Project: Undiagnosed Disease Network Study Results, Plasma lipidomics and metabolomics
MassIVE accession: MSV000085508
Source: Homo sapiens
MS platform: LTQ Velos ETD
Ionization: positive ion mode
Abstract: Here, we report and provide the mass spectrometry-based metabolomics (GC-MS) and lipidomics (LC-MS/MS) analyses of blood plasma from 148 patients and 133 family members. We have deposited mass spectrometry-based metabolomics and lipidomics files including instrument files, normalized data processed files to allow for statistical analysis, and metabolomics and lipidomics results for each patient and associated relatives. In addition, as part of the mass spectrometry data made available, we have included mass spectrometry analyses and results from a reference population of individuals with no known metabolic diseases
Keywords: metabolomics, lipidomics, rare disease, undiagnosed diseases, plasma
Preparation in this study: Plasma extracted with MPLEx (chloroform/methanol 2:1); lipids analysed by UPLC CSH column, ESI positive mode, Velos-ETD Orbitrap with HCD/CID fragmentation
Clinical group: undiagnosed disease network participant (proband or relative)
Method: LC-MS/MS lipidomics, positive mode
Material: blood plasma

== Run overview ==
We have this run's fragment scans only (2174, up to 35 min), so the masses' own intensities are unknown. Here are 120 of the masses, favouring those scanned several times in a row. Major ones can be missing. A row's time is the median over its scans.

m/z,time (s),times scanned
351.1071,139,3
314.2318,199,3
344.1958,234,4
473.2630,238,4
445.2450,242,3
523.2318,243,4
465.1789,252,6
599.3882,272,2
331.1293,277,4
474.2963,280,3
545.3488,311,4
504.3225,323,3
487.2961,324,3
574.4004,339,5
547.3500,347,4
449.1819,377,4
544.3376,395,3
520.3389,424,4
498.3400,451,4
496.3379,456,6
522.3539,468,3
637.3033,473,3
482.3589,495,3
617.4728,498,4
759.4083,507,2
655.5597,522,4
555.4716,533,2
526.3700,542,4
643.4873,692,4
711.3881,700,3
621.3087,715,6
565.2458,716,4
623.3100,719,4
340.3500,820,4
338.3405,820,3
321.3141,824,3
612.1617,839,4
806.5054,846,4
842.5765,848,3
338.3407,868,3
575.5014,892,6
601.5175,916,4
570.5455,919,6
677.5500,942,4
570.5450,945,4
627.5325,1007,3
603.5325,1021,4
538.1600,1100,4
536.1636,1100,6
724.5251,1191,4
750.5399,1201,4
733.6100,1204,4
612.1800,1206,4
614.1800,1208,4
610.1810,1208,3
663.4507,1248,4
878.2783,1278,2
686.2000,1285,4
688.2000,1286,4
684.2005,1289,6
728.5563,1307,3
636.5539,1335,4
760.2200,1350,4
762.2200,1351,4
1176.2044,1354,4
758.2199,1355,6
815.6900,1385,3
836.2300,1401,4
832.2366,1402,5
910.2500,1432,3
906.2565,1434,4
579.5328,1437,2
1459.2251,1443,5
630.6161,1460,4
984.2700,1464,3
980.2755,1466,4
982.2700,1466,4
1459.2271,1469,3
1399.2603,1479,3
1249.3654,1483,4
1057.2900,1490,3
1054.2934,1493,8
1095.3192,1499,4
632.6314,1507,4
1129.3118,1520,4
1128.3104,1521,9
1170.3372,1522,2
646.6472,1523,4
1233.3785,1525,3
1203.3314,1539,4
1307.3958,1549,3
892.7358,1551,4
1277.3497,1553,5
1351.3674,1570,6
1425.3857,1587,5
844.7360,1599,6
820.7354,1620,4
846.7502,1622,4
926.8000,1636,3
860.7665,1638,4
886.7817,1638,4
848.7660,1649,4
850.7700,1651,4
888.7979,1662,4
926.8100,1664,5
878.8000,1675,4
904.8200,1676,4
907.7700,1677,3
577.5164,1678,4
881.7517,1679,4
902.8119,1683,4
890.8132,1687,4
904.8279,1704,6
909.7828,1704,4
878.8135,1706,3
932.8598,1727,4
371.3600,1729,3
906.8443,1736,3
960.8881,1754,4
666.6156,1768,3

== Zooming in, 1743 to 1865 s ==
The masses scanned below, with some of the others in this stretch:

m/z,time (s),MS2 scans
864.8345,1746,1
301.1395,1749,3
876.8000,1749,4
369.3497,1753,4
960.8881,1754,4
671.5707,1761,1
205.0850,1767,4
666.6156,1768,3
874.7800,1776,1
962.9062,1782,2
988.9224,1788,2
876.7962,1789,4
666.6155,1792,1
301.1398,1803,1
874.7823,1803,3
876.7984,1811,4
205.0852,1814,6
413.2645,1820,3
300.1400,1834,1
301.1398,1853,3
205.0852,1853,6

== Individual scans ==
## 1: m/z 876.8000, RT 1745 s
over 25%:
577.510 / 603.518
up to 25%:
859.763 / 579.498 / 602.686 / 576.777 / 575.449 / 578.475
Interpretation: Ion formula probably C55H106NO6+.

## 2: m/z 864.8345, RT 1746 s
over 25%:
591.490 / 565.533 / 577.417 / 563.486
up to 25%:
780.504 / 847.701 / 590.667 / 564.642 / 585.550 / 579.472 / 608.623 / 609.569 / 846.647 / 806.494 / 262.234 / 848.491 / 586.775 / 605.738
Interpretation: Ion formula probably C55H110NO5+. Some main peaks are unassigned, so the spectrum may be mixed.

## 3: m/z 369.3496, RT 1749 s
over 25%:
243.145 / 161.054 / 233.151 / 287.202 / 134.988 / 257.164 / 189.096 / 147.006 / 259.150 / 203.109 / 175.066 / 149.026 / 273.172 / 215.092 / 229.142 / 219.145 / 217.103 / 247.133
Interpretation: Composition C27H45+; not identified further. A better scan would help confirm this. Some main peaks are unassigned, so the spectrum may be mixed.

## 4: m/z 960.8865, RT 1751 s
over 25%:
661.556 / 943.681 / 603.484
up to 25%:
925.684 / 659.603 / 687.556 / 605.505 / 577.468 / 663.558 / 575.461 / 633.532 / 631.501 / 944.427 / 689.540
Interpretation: Ion formula probably C61H116NO6+. The selected precursor is its M+2 isotope peak.

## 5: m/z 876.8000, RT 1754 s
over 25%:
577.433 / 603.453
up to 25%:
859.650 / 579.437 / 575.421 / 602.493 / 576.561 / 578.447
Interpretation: Ion formula probably C55H106NO6+. Some main peaks are unassigned, so the spectrum may be mixed.

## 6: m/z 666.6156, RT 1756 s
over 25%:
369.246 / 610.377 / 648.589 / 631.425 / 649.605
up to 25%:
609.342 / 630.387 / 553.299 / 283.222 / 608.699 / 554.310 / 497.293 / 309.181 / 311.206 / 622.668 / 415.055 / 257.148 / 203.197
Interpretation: Ion formula probably C45H80NO2+. A better scan would help confirm this. Some main peaks are unassigned, so the spectrum may be mixed.

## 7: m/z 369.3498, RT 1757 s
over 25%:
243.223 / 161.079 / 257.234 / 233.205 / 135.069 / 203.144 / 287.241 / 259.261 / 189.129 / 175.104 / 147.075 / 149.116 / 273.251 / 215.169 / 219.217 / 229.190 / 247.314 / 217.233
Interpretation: Composition C27H45+; not identified further. A better scan would help confirm this. Some main peaks are unassigned, so the spectrum may be mixed.

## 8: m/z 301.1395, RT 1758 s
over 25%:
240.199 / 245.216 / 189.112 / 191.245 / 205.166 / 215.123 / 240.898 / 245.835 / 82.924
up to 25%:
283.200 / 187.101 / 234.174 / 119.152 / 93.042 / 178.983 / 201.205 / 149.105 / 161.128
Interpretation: Ion formula probably C16H22NaO4+. A better scan would help confirm this.

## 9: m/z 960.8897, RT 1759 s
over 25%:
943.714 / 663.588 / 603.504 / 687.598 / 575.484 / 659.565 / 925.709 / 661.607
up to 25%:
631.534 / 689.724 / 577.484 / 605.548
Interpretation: Composition C61H118NO6+; not identified further. A better scan would help confirm this. Some main peaks are unassigned, so the spectrum may be mixed.

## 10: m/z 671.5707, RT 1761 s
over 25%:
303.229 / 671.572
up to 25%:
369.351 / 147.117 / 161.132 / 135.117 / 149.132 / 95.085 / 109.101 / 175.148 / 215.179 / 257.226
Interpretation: Tentatively the lipid CE 18:2 (C45H76O2, [M+Na]+). Confidence 0.58.
Fragment ions:
- 671.572 = C45H76NaO2+ (precursor)
- 369.351 = C27H45+
- 303.229 = C18H32NaO2+
- 161.132 = C12H17+
- 149.132 = C11H17+
- 147.117 = C11H15+
- 135.117 = C10H15+

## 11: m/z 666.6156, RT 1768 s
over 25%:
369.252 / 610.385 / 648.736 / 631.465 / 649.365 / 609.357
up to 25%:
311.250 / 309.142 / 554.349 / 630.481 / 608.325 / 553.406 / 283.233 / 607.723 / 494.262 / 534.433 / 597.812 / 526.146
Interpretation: Ion formula probably C45H80NO2+. A better scan would help confirm this. Some main peaks are unassigned, so the spectrum may be mixed.

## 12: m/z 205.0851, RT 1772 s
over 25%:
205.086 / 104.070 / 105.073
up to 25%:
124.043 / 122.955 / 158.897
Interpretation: Ion formula probably C12H13O3+. A better scan would help confirm this.

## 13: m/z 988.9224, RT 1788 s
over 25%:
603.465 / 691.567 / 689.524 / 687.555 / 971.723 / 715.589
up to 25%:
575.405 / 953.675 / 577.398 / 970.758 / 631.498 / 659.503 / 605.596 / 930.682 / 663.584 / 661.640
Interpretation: Ion formula probably C63H122NO6+. Some main peaks are unassigned, so the spectrum may be mixed.

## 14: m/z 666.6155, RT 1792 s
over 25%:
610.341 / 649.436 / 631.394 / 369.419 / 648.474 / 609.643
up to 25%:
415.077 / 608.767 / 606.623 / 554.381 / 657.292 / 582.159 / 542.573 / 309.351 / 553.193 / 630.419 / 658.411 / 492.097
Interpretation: Ion formula probably C45H80NO2+. Another ion of the same compound would help confirm this. Some main peaks are unassigned, so the spectrum may be mixed.

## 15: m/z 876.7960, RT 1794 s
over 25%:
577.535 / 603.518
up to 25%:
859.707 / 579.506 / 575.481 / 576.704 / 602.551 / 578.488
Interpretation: Composition C55H106NO6+; not identified further. A better scan would help confirm this.

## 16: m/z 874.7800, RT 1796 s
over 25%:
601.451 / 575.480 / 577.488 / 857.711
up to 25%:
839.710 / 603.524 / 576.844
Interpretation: Ion formula probably C55H104NO6+. Some main peaks are unassigned, so the spectrum may be mixed.

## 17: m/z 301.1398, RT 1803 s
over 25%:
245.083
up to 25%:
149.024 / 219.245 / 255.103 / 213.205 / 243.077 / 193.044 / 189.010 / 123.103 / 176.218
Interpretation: Composition C16H22NaO4+; not identified further.

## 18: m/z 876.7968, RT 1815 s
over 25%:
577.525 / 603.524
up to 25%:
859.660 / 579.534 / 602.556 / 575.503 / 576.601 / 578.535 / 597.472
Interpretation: Ion formula probably C55H106NO6+. A better scan would help confirm this.

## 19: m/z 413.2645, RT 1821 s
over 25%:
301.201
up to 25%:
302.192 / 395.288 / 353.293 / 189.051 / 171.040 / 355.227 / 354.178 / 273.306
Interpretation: Ion formula probably C24H38NaO4+. A better scan would help confirm this.

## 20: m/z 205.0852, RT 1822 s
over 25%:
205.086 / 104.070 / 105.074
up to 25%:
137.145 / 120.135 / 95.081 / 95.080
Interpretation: Ion formula probably C12H13O3+. A better scan would help confirm this.

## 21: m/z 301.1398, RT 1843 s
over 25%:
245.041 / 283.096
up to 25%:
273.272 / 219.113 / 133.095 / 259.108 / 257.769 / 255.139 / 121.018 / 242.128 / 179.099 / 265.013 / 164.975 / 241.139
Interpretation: Ion formula probably C16H22NaO4+. A better scan would help confirm this.

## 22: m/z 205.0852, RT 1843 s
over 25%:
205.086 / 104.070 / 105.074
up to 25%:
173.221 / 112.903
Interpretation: Ion formula probably C12H13O3+. A better scan would help confirm this.

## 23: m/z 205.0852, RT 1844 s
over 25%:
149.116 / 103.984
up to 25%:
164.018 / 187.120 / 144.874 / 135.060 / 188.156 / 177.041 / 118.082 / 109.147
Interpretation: Ion formula probably C12H13O3+. A better scan would help confirm this. Some main peaks are unassigned, so the spectrum may be mixed.

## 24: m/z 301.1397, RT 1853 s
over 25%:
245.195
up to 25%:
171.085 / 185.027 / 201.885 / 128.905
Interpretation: Ion formula probably C16H22NaO4+.

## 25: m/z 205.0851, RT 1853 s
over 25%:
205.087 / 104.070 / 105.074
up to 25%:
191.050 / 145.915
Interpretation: Ion formula probably C12H13O3+. A better scan would help confirm this.

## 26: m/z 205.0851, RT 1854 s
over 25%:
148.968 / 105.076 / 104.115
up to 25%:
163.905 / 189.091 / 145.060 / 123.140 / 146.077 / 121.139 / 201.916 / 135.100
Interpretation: Ion formula probably C12H13O3+. A better scan would help confirm this. Some main peaks are unassigned, so the spectrum may be mixed.

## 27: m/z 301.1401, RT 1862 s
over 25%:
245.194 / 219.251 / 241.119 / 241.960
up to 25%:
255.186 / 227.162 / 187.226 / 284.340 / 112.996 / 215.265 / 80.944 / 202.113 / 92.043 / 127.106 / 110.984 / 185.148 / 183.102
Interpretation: Ion formula probably C16H22NaO4+. A better scan would help confirm this.

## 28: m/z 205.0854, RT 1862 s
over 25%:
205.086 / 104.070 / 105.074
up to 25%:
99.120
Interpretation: Ion formula probably C12H13O3+. A better scan would help confirm this.

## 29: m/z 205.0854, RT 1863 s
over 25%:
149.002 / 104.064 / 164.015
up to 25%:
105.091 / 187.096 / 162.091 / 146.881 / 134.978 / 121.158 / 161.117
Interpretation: Ion formula probably C12H13O3+. A better scan would help confirm this. Some main peaks are unassigned, so the spectrum may be mixed.

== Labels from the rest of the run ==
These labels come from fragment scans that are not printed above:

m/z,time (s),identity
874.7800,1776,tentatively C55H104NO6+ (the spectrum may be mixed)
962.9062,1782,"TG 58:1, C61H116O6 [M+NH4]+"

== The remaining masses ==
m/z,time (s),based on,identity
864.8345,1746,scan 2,tentatively C55H110NO5+ (the spectrum may be mixed)
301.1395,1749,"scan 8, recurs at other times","tentatively C16H22NaO4+ (perhaps background, or a peak's tail)"
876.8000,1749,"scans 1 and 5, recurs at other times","tentatively C55H106NO6+ (perhaps background, or a peak's tail)"
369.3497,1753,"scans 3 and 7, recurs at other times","probably C27H45+ (the spectrum may be mixed) (perhaps background, or a peak's tail)"
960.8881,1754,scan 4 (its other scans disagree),perhaps an isotope peak of C61H116NO6+
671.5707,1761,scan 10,"tentatively CE 18:2, C45H76O2 [M+Na]+"
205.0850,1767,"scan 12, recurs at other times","tentatively C12H13O3+ (perhaps background, or a peak's tail)"
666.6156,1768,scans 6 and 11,tentatively C45H80NO2+ (the spectrum may be mixed)
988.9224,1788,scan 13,tentatively C63H122NO6+ (the spectrum may be mixed)
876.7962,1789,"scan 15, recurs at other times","probably C55H106NO6+ (perhaps background, or a peak's tail)"
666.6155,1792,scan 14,tentatively C45H80NO2+ (the spectrum may be mixed)
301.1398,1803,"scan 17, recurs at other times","probably C16H22NaO4+ (perhaps background, or a peak's tail)"
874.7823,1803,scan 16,tentatively C55H104NO6+ (the spectrum may be mixed)
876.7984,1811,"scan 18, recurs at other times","tentatively C55H106NO6+ (perhaps background, or a peak's tail)"
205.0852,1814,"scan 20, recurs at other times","tentatively C12H13O3+ (perhaps background, or a peak's tail)"
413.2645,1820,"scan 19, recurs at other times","tentatively C24H38NaO4+ (perhaps background, or a peak's tail)"
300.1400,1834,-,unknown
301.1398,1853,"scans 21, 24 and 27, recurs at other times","tentatively C16H22NaO4+ (perhaps background, or a peak's tail)"
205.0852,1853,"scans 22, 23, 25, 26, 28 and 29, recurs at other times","tentatively C12H13O3+ (perhaps background, or a peak's tail)"